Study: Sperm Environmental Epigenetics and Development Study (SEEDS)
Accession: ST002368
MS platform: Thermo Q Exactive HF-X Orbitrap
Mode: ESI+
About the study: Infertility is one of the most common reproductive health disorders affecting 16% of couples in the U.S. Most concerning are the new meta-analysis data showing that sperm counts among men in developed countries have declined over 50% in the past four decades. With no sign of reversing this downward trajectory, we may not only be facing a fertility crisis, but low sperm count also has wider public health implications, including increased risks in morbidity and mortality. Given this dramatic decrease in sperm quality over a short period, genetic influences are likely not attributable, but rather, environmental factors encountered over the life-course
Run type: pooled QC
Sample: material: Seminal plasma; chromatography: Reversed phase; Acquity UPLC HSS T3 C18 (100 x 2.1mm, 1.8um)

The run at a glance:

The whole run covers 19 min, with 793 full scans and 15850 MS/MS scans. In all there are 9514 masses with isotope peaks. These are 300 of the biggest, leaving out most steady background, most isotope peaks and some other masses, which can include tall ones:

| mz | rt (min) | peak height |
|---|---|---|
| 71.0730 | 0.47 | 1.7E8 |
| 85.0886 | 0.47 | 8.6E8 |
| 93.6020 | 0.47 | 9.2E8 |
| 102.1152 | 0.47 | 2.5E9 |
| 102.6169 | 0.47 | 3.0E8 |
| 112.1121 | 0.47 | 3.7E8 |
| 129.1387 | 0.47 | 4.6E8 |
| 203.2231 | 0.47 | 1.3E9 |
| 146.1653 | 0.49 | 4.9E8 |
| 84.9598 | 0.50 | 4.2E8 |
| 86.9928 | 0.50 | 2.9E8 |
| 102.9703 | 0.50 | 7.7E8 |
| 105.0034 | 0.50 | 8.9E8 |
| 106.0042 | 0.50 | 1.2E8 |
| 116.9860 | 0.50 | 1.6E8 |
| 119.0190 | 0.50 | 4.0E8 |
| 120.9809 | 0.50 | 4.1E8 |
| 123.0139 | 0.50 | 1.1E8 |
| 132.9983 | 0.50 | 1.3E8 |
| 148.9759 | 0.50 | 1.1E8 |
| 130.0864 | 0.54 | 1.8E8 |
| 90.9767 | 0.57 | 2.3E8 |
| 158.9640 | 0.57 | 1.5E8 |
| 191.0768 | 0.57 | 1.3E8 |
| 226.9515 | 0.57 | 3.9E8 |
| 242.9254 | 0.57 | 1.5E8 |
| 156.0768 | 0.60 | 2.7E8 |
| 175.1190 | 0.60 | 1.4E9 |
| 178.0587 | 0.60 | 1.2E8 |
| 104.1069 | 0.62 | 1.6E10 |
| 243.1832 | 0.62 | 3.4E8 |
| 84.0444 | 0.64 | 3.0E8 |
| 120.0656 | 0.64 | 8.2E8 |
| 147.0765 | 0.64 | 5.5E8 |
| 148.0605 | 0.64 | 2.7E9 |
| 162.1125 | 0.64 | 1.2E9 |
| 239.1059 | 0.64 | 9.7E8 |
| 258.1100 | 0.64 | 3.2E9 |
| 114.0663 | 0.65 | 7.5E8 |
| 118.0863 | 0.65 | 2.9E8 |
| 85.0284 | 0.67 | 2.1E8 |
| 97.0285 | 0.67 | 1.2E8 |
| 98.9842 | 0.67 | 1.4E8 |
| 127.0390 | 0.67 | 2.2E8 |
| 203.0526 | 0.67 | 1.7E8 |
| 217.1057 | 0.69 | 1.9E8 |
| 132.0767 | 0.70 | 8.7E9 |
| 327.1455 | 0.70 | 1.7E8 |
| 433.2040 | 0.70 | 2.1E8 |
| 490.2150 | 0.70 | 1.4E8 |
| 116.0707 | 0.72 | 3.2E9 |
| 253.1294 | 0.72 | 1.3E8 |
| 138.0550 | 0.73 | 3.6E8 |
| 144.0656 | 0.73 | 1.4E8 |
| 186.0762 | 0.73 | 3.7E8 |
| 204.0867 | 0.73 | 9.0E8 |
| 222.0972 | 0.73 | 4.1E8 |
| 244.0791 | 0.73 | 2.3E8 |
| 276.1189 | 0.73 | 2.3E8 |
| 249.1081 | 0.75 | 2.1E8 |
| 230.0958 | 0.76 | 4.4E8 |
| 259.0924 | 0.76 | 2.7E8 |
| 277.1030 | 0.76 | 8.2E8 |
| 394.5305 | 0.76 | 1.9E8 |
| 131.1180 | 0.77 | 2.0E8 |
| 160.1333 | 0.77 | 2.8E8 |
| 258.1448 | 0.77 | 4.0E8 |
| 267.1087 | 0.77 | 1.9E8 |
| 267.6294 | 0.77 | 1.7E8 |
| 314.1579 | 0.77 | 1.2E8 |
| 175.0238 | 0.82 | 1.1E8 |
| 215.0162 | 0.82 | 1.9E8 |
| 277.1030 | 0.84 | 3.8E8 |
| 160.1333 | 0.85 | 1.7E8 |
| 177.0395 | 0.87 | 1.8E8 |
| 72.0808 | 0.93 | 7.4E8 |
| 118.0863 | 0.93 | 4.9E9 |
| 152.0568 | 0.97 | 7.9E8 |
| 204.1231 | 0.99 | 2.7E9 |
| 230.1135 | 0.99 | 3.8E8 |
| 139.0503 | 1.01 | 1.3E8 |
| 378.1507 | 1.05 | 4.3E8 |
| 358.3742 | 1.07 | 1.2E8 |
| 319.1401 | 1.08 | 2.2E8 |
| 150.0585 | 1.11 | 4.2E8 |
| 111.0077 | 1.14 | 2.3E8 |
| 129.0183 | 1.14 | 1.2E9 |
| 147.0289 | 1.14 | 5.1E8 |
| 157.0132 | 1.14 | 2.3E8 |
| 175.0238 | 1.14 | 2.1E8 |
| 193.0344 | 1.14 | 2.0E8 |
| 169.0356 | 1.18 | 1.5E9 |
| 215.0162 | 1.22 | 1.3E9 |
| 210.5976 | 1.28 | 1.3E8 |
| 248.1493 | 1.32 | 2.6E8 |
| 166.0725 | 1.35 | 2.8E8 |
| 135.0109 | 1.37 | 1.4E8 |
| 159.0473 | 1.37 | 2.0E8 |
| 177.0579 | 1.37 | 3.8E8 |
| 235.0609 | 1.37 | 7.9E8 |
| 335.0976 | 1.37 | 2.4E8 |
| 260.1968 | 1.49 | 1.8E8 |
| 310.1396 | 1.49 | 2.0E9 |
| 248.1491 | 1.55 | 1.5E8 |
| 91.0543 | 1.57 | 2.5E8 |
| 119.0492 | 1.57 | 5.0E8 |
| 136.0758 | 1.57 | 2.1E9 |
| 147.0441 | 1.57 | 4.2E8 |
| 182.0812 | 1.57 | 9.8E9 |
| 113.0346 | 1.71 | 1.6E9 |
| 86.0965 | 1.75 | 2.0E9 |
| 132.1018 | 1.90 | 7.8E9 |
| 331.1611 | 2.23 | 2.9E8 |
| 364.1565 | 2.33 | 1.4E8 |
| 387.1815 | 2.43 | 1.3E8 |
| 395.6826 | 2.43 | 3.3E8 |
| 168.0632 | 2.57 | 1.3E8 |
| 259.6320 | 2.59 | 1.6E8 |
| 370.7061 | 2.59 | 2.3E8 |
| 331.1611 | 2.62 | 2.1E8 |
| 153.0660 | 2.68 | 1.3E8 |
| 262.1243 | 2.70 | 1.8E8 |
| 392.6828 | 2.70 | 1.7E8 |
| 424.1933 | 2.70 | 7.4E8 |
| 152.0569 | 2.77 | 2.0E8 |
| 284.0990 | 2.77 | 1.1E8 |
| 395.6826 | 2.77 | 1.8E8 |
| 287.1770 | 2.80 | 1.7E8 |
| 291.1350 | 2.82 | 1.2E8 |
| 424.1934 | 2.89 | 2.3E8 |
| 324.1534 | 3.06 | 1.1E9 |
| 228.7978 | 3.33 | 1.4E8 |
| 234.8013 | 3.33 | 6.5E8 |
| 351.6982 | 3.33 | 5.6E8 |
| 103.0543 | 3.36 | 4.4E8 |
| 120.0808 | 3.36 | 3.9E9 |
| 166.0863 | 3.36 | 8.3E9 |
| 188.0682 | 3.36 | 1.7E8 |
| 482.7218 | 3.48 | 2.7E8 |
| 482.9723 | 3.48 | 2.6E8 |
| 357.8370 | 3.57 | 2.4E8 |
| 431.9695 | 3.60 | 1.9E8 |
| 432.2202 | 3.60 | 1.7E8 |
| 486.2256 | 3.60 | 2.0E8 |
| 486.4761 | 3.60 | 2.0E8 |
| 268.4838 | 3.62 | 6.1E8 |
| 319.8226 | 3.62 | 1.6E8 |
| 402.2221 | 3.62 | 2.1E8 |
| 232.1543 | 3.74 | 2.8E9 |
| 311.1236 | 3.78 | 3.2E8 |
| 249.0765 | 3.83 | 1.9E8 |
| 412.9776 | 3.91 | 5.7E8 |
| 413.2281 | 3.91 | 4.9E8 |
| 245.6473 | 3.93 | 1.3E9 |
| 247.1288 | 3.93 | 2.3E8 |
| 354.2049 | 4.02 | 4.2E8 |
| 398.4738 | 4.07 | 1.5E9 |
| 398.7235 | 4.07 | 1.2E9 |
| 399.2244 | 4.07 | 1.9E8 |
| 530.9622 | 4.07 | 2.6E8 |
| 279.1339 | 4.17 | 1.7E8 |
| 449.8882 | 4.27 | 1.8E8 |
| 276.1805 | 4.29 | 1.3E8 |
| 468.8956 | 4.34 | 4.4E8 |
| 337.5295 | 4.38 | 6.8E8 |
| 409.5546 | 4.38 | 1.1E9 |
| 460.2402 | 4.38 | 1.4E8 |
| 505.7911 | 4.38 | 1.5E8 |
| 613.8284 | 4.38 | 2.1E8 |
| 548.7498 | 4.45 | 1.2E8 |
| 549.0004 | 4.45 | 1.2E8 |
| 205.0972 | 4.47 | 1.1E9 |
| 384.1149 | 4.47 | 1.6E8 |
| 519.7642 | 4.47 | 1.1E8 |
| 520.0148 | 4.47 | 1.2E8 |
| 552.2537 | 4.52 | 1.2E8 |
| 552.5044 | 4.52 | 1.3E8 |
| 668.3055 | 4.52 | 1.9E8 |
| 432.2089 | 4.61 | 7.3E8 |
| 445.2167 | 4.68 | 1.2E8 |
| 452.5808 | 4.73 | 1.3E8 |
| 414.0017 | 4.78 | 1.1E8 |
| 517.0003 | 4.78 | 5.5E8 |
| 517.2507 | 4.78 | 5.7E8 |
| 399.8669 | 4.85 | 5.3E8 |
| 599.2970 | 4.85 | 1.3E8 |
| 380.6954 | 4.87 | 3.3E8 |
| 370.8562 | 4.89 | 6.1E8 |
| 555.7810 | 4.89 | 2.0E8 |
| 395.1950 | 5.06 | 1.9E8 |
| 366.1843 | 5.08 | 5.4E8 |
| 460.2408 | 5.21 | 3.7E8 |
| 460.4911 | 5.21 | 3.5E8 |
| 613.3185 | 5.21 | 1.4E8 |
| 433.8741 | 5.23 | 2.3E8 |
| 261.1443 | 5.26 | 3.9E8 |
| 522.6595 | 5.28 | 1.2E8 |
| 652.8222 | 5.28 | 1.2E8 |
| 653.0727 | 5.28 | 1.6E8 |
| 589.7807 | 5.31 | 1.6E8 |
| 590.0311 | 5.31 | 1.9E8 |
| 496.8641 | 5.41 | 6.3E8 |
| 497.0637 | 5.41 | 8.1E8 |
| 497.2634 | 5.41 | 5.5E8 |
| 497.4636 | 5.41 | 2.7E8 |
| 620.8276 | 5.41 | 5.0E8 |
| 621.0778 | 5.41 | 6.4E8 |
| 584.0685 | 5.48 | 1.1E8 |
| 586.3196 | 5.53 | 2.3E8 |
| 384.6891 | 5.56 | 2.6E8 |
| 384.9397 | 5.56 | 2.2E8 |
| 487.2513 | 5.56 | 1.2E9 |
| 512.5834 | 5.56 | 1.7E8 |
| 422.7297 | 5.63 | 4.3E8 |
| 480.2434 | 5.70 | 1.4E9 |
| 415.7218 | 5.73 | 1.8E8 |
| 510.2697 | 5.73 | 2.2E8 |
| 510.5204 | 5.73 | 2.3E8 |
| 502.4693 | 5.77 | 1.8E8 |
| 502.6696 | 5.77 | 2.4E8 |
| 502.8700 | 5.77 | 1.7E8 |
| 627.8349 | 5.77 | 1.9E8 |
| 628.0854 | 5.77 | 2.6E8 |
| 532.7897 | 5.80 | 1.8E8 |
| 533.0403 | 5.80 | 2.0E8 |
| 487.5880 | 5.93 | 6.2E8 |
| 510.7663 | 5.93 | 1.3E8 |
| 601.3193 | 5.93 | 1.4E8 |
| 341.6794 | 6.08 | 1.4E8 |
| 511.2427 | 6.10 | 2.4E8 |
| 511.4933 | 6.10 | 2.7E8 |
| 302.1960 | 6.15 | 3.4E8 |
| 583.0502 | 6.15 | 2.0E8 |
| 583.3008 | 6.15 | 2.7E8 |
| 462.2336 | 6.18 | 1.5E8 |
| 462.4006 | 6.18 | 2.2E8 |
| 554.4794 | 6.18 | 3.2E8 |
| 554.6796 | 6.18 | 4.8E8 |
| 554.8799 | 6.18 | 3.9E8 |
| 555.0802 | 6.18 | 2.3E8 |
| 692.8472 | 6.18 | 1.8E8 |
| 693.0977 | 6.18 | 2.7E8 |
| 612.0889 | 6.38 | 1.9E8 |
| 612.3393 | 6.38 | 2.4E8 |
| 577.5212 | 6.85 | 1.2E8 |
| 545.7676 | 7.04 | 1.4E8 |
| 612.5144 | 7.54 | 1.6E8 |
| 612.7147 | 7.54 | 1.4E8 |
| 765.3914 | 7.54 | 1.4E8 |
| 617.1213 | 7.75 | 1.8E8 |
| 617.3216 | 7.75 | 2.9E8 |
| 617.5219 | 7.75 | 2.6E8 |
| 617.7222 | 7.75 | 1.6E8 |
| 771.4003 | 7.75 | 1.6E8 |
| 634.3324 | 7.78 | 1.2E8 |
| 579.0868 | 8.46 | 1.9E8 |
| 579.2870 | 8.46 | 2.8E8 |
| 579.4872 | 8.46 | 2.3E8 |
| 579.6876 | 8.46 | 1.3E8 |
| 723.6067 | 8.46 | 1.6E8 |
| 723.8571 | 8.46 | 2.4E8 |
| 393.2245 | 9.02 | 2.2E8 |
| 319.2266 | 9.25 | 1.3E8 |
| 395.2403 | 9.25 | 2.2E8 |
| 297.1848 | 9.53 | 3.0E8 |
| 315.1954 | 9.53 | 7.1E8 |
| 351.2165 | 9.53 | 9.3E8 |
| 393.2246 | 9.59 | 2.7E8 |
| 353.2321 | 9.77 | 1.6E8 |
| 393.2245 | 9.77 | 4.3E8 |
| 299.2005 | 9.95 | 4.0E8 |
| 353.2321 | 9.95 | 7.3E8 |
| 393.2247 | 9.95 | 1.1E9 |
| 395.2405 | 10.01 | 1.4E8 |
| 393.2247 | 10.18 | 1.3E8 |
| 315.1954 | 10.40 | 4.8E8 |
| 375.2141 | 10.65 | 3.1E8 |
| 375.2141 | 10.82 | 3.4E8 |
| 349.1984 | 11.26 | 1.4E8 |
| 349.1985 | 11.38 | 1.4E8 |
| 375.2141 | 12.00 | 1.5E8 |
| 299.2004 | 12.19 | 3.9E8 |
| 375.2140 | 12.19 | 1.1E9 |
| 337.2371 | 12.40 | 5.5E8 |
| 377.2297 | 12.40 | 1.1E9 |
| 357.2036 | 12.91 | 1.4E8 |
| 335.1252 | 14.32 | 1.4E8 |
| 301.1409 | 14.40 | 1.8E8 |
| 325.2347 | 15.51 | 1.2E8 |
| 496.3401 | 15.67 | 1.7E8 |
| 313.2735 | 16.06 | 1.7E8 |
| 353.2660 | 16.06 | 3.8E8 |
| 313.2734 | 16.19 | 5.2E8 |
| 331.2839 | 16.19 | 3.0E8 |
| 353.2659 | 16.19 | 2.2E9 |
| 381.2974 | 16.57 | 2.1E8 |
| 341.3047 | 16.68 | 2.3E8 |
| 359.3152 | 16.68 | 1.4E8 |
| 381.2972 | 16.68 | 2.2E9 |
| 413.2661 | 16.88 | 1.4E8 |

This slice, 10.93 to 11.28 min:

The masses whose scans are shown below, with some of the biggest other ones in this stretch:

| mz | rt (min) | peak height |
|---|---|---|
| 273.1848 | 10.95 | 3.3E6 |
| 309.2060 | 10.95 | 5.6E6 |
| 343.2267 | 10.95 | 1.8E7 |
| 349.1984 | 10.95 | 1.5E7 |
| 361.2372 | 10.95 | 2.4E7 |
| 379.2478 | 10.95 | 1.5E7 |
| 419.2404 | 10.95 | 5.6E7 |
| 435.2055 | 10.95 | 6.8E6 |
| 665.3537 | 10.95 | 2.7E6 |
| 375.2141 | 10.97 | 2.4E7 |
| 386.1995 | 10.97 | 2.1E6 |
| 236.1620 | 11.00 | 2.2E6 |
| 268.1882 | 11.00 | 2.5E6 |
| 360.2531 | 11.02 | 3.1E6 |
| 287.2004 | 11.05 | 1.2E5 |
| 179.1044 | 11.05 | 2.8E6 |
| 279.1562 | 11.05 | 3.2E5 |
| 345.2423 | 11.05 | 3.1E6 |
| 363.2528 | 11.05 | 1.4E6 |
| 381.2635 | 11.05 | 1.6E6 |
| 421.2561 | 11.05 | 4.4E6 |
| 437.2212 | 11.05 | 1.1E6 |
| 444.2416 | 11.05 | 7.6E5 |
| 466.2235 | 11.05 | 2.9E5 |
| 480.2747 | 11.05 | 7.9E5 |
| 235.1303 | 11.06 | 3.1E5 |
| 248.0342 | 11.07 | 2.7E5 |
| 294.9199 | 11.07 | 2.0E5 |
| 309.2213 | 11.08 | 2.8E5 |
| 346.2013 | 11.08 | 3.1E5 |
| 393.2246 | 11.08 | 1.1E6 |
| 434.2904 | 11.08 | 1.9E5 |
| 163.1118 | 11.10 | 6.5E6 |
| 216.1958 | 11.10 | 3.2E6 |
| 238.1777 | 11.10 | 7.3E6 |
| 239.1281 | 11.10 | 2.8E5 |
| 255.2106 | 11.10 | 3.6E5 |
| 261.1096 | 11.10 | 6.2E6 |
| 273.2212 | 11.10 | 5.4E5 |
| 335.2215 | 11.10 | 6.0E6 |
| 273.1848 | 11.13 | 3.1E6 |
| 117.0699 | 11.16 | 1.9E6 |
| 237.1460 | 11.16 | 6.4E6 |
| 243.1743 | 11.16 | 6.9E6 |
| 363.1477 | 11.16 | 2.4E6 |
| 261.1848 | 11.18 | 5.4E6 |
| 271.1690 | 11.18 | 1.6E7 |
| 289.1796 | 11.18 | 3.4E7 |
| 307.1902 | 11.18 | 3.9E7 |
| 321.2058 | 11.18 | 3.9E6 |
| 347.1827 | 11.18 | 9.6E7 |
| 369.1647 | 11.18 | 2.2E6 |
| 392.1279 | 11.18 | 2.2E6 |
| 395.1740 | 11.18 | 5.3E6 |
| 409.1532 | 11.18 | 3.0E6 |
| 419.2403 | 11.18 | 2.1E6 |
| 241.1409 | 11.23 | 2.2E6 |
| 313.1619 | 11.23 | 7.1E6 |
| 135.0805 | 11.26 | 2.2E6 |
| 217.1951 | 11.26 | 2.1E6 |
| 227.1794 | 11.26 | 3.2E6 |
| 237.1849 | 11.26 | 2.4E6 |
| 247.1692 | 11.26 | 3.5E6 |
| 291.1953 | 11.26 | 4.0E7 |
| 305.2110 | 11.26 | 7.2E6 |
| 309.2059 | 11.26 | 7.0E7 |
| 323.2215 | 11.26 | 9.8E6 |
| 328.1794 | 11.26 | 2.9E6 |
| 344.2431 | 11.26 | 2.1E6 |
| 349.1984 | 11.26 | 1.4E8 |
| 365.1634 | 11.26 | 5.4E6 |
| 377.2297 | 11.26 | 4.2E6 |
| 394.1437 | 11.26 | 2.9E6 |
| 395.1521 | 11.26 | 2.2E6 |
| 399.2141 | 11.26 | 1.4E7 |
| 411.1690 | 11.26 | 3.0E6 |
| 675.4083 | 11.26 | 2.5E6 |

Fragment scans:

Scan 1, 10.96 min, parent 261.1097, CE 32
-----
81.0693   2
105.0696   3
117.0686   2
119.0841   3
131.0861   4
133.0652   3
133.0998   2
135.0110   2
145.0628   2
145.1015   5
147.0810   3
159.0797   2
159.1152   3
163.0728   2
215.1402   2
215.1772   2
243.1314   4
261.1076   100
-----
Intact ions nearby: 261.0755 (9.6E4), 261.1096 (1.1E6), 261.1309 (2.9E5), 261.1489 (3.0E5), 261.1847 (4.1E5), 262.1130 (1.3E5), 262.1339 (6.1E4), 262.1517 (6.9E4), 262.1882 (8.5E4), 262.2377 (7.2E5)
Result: Fragments with one fitting formula: 145.1015 C11H13+, 131.0861 C10H11+, 105.0696 C8H9+. No formula scored well. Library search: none.

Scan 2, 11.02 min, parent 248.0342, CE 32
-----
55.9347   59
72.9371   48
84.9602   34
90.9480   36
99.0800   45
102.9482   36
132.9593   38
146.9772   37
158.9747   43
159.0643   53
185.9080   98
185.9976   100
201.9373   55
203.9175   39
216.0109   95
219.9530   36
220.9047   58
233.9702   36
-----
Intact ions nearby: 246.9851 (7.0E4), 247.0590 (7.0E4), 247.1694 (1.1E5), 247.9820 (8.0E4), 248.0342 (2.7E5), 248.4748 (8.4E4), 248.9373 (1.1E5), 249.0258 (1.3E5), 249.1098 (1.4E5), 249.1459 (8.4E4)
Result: Likely inorganic or metal-containing ion. Estimated probability 0.80.

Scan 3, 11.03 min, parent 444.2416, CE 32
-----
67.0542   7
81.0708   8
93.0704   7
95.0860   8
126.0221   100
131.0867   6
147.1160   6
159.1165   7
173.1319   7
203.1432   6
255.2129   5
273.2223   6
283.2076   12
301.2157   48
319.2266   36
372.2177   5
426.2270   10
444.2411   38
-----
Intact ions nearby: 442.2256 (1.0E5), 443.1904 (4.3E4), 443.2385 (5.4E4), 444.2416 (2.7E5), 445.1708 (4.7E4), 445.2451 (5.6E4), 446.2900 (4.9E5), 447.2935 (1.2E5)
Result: The ion is C22H38NO6S+. Estimated probability 0.93.
Fragment ions: 67.0542 = C5H7+; 81.0708 = C6H9+; 93.0704 = C7H9+; 95.0860 = C7H11+; 126.0221 = C2H8NO3S+; 147.1160 = C11H15+; 159.1165 = C12H15+; 173.1319 = C13H17+; 203.1432 = C14H19O+; 273.2223 = C19H29O+ (C3H9NO5S lost); 301.2157 = C20H29O2+; 319.2266 = C20H31O3+ (C2H7NO3S lost); 372.2177 = C22H30NO4+; 444.2411 = C22H38NO6S+ (precursor)

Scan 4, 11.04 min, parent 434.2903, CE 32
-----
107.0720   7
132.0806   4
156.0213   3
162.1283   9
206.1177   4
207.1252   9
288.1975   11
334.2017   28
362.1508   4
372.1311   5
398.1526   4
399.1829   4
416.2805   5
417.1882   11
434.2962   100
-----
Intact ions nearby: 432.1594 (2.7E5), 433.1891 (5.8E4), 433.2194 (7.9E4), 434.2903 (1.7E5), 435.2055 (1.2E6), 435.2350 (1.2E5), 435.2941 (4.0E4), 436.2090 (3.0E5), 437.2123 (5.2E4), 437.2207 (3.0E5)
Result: Losses from the precursor: H2O to 416.2805. Fragments with one fitting formula: 162.1283 C11H16N+, 132.0806 C9H10N+. No formula scored well. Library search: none.

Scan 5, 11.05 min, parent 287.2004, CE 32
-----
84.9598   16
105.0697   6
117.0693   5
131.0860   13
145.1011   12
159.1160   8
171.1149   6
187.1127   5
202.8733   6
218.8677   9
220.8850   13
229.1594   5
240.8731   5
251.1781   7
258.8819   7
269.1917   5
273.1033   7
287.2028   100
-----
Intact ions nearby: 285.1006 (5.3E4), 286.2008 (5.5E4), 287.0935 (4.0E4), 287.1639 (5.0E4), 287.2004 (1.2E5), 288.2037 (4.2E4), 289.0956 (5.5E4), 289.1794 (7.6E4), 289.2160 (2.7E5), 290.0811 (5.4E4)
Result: Fragments with one fitting formula: 145.1011 C11H13+, 131.0860 C10H11+, 105.0697 C8H9+. No formula scored well. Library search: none.

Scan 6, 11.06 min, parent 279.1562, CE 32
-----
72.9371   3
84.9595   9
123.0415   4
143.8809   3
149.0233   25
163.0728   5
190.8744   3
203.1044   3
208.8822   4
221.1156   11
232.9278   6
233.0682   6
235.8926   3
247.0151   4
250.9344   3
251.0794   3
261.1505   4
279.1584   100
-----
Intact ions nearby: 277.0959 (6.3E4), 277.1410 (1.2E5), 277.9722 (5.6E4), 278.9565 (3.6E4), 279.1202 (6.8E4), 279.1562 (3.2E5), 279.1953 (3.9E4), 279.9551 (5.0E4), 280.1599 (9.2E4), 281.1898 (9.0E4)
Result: No formula scored well. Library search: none.

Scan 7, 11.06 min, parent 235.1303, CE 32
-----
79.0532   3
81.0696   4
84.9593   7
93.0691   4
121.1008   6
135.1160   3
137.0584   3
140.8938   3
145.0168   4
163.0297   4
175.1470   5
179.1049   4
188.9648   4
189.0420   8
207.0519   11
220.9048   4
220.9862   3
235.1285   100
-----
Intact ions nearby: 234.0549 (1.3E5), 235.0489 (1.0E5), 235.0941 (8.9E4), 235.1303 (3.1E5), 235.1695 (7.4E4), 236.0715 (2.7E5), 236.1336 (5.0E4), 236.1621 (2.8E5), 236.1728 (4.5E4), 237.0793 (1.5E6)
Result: Fragments with one fitting formula: 121.1008 C9H13+, 81.0696 C6H9+. No formula scored well. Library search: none.

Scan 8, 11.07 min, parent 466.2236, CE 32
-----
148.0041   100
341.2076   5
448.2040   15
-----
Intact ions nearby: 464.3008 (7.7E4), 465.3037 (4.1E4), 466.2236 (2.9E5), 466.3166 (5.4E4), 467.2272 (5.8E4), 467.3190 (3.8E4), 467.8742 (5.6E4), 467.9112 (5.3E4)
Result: C22H37NNaO6S+; most likely C22H37NO6S as [M+Na]+. No structure assigned. Estimated probability 0.95.
Fragment ions: 148.0041 = C2H7NNaO3S+

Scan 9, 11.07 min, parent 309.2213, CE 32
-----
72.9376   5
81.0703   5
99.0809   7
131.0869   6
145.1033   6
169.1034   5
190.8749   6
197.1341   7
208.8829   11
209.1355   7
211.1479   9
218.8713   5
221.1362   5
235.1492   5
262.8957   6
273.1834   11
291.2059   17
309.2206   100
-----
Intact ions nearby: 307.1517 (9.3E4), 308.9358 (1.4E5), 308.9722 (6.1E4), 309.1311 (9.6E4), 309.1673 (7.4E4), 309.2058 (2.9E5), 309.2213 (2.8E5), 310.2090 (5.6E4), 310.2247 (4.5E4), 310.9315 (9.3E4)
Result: The ion is C22H29O+. A better scan would help confirm this. The spectrum may be mixed.

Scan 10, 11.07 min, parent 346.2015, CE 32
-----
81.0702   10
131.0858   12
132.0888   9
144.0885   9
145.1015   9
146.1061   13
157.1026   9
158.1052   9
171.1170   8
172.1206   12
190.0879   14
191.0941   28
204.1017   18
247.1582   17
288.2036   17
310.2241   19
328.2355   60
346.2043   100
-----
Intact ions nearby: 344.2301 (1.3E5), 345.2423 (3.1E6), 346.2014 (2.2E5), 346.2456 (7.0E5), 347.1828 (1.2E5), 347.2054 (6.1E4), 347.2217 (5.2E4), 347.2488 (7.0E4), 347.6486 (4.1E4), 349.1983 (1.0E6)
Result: Losses from the precursor: HCl to 310.2241. Fragments with one fitting formula: 171.1170 C13H15+, 145.1015 C11H13+, 131.0858 C10H11+, 81.0702 C6H9+. No formula scored well. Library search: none. The spectrum may be mixed.

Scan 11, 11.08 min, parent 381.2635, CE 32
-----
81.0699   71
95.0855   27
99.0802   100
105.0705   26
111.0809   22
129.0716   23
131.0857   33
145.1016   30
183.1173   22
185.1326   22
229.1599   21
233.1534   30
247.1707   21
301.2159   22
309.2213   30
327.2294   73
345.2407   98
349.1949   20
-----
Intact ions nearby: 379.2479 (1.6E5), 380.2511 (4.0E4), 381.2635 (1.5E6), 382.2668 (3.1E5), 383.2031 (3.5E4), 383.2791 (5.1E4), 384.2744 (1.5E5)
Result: The ion is C22H37O5+. Estimated probability 1.00.
Fragment ions: 81.0699 = C6H9+; 95.0855 = C7H11+; 99.0802 = C6H11O+; 105.0705 = C8H9+; 111.0809 = C7H11O+; 131.0857 = C10H11+; 145.1016 = C11H13+; 183.1173 = C14H15+; 185.1326 = C14H17+; 233.1534 = C15H21O2+ (C7H16O3 lost); 301.2159 = C20H29O2+; 309.2213 = C22H29O+

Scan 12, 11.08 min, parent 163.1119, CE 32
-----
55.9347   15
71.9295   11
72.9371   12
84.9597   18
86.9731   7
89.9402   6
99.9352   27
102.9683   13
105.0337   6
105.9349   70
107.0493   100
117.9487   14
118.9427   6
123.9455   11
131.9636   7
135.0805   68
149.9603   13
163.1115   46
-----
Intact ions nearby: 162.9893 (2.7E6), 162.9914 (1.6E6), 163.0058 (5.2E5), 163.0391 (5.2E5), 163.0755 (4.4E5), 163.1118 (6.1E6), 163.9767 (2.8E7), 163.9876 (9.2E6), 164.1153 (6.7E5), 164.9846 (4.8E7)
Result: Likely inorganic or metal-containing ion. Estimated probability 0.80. The spectrum may be mixed.

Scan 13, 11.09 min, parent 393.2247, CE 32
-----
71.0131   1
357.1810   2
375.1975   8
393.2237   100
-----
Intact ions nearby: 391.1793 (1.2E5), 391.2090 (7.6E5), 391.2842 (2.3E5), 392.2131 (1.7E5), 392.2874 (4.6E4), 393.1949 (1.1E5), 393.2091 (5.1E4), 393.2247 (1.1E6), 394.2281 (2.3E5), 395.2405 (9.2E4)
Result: The ion is C20H34NaO6+. A better scan would help confirm this.

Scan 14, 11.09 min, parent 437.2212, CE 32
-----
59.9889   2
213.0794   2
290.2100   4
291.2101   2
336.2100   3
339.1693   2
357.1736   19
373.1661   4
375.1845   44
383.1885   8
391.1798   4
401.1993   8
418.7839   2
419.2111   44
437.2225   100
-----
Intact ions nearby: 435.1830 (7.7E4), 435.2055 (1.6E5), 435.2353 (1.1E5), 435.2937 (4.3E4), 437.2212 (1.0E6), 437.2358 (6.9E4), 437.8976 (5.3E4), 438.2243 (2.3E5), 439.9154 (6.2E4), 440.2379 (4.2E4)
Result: Losses from the precursor: H2O to 419.2111, 2 H2O to 401.1993. No formula scored well. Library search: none.

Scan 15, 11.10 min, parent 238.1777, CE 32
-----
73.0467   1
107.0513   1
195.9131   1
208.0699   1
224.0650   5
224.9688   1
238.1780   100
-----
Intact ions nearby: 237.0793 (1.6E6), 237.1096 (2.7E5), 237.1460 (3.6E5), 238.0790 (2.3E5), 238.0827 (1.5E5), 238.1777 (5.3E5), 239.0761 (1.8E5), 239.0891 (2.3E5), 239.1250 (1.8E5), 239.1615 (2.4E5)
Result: The ion is C12H25NNaO2+. Another ion of the same compound would help confirm this.

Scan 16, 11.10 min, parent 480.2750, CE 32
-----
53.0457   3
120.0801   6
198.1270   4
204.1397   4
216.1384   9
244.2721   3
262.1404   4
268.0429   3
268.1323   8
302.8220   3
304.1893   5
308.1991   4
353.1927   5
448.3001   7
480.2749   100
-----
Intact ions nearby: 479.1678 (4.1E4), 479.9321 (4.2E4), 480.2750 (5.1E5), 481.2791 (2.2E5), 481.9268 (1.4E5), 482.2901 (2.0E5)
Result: Best ion formula, uncertain: C29H38NO5+. Another ion of the same compound would help confirm this.

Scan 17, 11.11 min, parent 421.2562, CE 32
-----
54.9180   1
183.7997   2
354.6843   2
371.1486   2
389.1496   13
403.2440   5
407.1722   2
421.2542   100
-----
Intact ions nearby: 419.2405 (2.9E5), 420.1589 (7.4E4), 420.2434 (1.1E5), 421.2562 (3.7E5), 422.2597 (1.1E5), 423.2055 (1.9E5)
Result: Best ion formula, uncertain: C22H38NaO6+. A better scan would help confirm this.

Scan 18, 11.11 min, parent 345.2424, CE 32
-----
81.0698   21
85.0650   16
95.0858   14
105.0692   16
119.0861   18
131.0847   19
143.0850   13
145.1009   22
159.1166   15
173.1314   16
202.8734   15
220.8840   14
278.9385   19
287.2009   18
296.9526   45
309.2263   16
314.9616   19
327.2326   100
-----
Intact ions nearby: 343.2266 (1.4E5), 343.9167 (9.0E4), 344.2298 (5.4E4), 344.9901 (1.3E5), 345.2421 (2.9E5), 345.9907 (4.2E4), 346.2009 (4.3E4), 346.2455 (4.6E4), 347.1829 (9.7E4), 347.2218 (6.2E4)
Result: The ion is C22H33O3+. Estimated probability 1.00.
Fragment ions: 81.0698 = C6H9+; 85.0650 = C5H9O+; 95.0858 = C7H11+; 105.0692 = C8H9+; 119.0861 = C9H11+; 131.0847 = C10H11+; 143.0850 = C11H11+; 145.1009 = C11H13+; 159.1166 = C12H15+ (C10H18O3 lost); 287.2009 = C19H27O2+ (C3H6O lost); 327.2326 = C22H31O2+ (H2O lost)

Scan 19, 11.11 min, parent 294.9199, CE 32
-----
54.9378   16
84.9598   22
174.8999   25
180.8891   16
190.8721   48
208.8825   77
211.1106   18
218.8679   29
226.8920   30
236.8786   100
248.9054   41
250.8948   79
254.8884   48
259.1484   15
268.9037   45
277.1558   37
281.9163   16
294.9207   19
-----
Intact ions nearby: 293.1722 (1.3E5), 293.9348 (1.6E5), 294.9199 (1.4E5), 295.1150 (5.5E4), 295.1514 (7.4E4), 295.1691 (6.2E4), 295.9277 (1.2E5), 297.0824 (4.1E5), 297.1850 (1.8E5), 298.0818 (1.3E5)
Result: Likely inorganic or metal-containing ion. Estimated probability 0.80. The spectrum may be mixed.

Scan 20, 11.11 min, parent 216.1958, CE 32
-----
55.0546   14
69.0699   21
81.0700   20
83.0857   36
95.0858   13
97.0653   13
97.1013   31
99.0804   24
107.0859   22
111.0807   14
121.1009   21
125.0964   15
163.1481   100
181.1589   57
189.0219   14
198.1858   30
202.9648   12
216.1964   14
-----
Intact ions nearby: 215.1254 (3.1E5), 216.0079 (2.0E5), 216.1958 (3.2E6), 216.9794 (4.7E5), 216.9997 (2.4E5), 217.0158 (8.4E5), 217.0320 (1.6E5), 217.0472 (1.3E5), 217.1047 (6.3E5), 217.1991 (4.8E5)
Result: The ion is C12H26NO2+. Estimated probability 1.00.
Fragment ions: 55.0546 = C4H7+ (C8H19NO2 lost); 69.0699 = C5H9+ (C7H17NO2 lost); 81.0700 = C6H9+; 83.0857 = C6H11+ (C6H15NO2 lost); 95.0858 = C7H11+; 97.0653 = C6H9O+; 97.1013 = C7H13+ (C5H13NO2 lost); 99.0804 = C6H11O+ (C6H15NO lost); 107.0859 = C8H11+; 111.0807 = C7H11O+; 121.1009 = C9H13+; 163.1481 = C12H19+ (2 H2O + NH3 lost); 181.1589 = C12H21O+ (H2O + NH3 lost); 198.1858 = C12H24NO+ (H2O lost); 216.1964 = C12H26NO2+ (precursor)

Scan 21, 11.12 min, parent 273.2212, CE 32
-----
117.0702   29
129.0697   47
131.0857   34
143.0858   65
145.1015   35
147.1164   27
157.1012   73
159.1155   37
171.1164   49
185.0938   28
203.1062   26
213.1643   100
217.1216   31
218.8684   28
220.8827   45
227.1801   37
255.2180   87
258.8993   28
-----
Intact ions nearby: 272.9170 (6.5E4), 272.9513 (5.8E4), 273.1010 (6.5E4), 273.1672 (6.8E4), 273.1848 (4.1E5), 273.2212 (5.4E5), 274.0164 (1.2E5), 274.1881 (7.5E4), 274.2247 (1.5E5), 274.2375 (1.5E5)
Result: The ion is C19H29O+. The spectrum may be mixed.

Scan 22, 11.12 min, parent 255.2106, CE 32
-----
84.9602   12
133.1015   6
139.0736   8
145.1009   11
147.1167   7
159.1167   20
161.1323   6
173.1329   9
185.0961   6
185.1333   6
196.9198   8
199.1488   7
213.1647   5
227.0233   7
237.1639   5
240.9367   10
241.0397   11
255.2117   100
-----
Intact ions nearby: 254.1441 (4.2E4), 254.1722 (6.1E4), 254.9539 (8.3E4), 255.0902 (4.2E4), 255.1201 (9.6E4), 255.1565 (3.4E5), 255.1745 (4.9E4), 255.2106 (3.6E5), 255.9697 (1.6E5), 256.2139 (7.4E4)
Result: The ion is C19H27+. Estimated probability 0.98.
Fragment ions: 133.1015 = C10H13+ (C9H14 lost); 145.1009 = C11H13+ (C8H14 lost); 147.1167 = C11H15+ (C8H12 lost); 159.1167 = C12H15+ (C7H12 lost); 161.1323 = C12H17+ (C7H10 lost); 173.1329 = C13H17+ (C6H10 lost); 185.1333 = C14H17+ (C5H10 lost); 199.1488 = C15H19+ (C4H8 lost); 213.1647 = C16H21+ (C3H6 lost); 255.2117 = C19H27+ (precursor)
Possible structures for C19H30O2 [M+H-2H2O]+ (probability): 12% CC12CCC3C(CCC4CC(O)CCC43C)C1=CCC2O; 88% none of these

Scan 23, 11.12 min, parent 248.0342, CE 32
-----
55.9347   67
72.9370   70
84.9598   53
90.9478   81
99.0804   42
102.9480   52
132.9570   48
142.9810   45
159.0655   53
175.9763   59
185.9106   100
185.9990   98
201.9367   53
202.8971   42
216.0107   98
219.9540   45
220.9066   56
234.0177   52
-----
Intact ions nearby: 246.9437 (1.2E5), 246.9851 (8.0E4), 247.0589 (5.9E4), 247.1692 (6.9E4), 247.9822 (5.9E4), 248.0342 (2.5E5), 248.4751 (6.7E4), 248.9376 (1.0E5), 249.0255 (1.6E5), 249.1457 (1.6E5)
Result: Likely inorganic or metal-containing ion. Estimated probability 0.80.

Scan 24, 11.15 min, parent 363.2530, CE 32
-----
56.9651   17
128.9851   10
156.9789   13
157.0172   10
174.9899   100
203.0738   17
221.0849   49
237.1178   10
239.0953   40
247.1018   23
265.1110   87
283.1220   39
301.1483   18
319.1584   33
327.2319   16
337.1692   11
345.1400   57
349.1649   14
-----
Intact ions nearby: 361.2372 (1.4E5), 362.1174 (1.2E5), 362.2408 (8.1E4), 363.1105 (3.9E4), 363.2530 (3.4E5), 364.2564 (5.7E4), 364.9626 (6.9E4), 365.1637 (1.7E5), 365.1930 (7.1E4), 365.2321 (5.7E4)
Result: The ion is C22H35O4+. A better scan would help confirm this. Some main peaks are unassigned, so the spectrum may be mixed.

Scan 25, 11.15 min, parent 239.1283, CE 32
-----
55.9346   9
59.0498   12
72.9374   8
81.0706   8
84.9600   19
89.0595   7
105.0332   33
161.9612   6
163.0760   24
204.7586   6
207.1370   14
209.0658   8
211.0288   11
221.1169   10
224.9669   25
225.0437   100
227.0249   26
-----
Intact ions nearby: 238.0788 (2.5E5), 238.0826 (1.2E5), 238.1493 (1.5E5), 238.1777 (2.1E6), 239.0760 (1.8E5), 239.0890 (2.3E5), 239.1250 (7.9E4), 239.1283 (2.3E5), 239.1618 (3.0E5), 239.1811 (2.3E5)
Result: Fragments with one fitting formula: 105.0332 C7H5O+, 89.0595 C4H9O2+. No formula scored well. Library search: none. The spectrum may be mixed.

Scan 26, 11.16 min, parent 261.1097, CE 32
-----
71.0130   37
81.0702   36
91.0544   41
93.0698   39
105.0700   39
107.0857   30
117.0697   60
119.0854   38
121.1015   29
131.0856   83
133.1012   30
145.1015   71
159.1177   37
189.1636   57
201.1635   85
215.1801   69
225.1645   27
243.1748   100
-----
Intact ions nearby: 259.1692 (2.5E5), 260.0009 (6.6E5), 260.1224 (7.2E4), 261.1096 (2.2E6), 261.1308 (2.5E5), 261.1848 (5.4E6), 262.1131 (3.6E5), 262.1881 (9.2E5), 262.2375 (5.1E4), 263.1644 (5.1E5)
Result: Best ion formula, uncertain: C13H18NaO4+. This spectrum alone may not be enough to confirm it. Estimated probability 0.68. The spectrum may be mixed.
Fragment ions: 71.0130 = C3H3O2+ (C10H15NaO2 lost); 81.0702 = C6H9+ (C7H9NaO4 lost); 91.0544 = C7H7+ (C6H11NaO4 lost); 93.0698 = C7H9+ (C6H9NaO4 lost); 105.0700 = C8H9+ (C5H9NaO4 lost); 107.0857 = C8H11+ (C5H7NaO4 lost); 117.0697 = C9H9+ (C4H9NaO4 lost); 119.0854 = C9H11+ (C4H7NaO4 lost); 121.1015 = C9H13+ (C4H5NaO4 lost); 131.0856 = C10H11+ (C3H7NaO4 lost); 133.1012 = C10H13+ (C3H5NaO4 lost); 145.1015 = C11H13+ (C2H5NaO4 lost); 159.1177 = C12H15+ (CH3NaO4 lost)

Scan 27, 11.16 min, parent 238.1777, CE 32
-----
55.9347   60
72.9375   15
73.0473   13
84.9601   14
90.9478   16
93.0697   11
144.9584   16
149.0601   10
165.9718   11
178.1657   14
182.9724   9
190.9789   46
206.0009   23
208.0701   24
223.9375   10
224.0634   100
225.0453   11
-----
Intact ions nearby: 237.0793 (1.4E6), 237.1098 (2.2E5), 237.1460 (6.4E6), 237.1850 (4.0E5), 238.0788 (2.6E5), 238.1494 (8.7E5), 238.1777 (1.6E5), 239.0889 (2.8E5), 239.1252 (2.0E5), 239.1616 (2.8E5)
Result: Best ion formula, uncertain: C12H25NNaO2+. Another ion of the same compound would help confirm this. The spectrum may be mixed.

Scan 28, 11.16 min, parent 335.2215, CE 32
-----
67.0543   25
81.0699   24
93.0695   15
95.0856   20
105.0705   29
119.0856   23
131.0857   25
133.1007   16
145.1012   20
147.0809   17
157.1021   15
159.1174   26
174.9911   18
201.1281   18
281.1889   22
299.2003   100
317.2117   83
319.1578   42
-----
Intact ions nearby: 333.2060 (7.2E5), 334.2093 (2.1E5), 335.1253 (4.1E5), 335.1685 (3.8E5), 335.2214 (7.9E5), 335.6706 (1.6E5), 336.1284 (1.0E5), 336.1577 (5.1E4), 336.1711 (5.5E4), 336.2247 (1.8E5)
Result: The ion is C20H31O4+. Estimated probability 1.00.
Fragment ions: 67.0543 = C5H7+; 81.0699 = C6H9+; 93.0695 = C7H9+; 95.0856 = C7H11+; 105.0705 = C8H9+; 119.0856 = C9H11+; 131.0857 = C10H11+; 133.1007 = C10H13+; 145.1012 = C11H13+ (C9H18O4 lost); 147.0809 = C10H11O+ (C10H20O3 lost); 157.1021 = C12H13+ (C8H18O4 lost); 159.1174 = C12H15+ (C8H16O4 lost); 201.1281 = C14H17O+ (C6H14O3 lost); 299.2003 = C20H27O2+ (2 H2O lost); 317.2117 = C20H29O3+ (H2O lost)

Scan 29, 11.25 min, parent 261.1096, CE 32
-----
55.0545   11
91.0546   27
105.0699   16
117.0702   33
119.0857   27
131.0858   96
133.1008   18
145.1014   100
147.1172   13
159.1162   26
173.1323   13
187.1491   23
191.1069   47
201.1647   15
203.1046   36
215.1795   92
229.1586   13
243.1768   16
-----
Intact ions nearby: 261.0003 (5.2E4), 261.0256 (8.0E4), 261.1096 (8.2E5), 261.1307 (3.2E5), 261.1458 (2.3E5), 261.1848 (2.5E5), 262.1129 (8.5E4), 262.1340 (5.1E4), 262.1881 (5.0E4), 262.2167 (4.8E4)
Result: Best ion formula, uncertain: C13H18NaO4+. This spectrum alone may not be enough to confirm it. Estimated probability 0.66. The spectrum may be mixed.
Fragment ions: 55.0545 = C4H7+; 91.0546 = C7H7+ (C6H11NaO4 lost); 105.0699 = C8H9+ (C5H9NaO4 lost); 117.0702 = C9H9+ (C4H9NaO4 lost); 119.0857 = C9H11+ (C4H7NaO4 lost); 131.0858 = C10H11+ (C3H7NaO4 lost); 133.1008 = C10H13+ (C3H5NaO4 lost); 145.1014 = C11H13+ (C2H5NaO4 lost); 147.1172 = C11H15+ (C2H3NaO4 lost); 159.1162 = C12H15+ (CH3NaO4 lost); 191.1069 = C12H15O2+ (CH3NaO2 lost); 203.1046 = C11H16NaO2+ (C2H2O2 lost)

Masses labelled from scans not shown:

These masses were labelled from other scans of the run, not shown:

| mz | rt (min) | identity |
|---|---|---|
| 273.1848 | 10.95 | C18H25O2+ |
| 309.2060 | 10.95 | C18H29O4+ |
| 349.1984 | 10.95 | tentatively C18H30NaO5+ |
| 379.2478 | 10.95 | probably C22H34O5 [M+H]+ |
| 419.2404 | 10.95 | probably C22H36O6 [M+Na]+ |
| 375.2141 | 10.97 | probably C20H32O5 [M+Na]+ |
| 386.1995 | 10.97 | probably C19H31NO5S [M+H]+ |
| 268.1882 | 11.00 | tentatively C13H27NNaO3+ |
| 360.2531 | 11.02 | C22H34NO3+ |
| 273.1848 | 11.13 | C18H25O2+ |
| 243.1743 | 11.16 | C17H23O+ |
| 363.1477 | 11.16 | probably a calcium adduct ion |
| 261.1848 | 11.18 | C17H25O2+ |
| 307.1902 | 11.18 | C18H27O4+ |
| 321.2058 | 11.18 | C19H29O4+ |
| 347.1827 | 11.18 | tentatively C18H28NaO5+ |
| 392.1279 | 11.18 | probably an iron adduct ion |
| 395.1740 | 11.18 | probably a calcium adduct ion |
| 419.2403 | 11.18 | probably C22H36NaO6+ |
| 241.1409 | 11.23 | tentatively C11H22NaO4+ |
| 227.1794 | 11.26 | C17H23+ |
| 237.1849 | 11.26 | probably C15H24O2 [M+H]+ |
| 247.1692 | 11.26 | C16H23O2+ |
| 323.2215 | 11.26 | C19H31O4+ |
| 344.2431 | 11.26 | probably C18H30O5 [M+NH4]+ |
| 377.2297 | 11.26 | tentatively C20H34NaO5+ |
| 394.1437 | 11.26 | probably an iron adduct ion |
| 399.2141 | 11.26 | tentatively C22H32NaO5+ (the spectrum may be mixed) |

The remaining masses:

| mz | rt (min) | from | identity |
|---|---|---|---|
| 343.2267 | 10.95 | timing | probably [M+H-2H2O]+ of the molecule that gives 379.2478 (C22H34O5) |
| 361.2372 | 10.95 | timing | probably [M+H-H2O]+ of the molecule that gives 379.2478 (C22H34O5) |
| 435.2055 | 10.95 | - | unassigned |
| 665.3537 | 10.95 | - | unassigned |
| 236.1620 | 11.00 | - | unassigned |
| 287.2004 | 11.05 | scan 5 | unassigned |
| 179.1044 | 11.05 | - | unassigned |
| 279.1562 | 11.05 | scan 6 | unassigned |
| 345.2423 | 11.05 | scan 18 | C22H33O3+ |
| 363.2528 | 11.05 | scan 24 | probably C22H35O4+ (the spectrum may be mixed) |
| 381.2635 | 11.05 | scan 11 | C22H37O5+ |
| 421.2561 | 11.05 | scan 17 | tentatively C22H38NaO6+ |
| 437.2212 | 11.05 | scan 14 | unassigned |
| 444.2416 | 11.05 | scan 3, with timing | probably [M+H]+ of the molecule that gives 466.2235 (C22H37NO6S) |
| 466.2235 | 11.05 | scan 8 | probably C22H37NO6S [M+Na]+ |
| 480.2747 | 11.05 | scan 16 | tentatively C29H38NO5+ |
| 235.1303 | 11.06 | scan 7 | unassigned |
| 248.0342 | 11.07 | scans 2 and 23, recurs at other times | probably an inorganic or metal-containing ion (perhaps background, or a peak's tail) |
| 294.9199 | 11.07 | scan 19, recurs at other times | probably an inorganic or metal-containing ion (perhaps background, or a peak's tail) |
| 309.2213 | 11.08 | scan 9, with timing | C22H29O+, probably an in-source fragment of the molecule that gives 381.2635 (C22H37O5+) |
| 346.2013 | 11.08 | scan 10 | unassigned |
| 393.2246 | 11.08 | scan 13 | probably C20H34NaO6+ |
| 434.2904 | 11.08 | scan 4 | unassigned |
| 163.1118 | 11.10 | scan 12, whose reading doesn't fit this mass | unassigned |
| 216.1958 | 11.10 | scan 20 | C12H26NO2+ |
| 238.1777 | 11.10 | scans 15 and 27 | probably C12H25NNaO2+ |
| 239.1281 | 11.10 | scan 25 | unassigned |
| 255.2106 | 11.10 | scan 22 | C19H27+ |
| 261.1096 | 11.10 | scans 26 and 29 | tentatively C13H18NaO4+ (the spectrum may be mixed) |
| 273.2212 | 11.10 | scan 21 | probably C19H29O+ (the spectrum may be mixed) |
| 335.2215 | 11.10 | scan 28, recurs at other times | C20H31O4+ (perhaps background, or a peak's tail) |
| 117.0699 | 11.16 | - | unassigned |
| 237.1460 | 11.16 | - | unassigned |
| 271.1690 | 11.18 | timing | probably [M+H-2H2O]+ of the molecule that gives 307.1902 (C18H26O4) |
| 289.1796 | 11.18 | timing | probably [M+H-H2O]+ of the molecule that gives 307.1902 (C18H26O4) |
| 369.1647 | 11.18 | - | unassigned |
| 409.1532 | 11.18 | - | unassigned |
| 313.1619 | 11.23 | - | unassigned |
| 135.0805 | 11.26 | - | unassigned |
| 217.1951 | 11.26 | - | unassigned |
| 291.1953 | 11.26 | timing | probably [M+H-2H2O]+ of the molecule that gives 344.2431 (C18H30O5) |
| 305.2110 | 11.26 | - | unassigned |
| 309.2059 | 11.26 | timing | probably [M+H-H2O]+ of the molecule that gives 344.2431 (C18H30O5) |
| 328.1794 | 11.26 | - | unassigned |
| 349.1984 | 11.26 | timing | probably [M+Na]+ of the molecule that gives 344.2431 (C18H30O5) |
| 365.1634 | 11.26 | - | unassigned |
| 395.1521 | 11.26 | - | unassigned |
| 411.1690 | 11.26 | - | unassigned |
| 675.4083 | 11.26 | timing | probably [2M+Na]+ of the molecule that gives 344.2431 (C18H30O5) |

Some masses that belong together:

- At 10.95 min, 3 masses probably come from one molecule, C22H34O5: 379.2478 [M+H]+, 361.2372 [M+H-H2O]+ and 343.2267 [M+H-2H2O]+.
- At 11.05 min, 2 masses probably come from one molecule, C22H37NO6S: 466.2235 [M+Na]+ and 444.2416 [M+H]+.
- At 11.18 min, 3 masses probably come from one molecule, C18H26O4: 307.1902 [M+H]+, 289.1796 [M+H-H2O]+ and 271.1690 [M+H-2H2O]+.
- At 11.26 min, 5 masses probably come from one molecule, C18H30O5: 344.2431 [M+NH4]+, 349.1984 [M+Na]+, 309.2059 [M+H-H2O]+, 291.1953 [M+H-2H2O]+ and 675.4083 [2M+Na]+.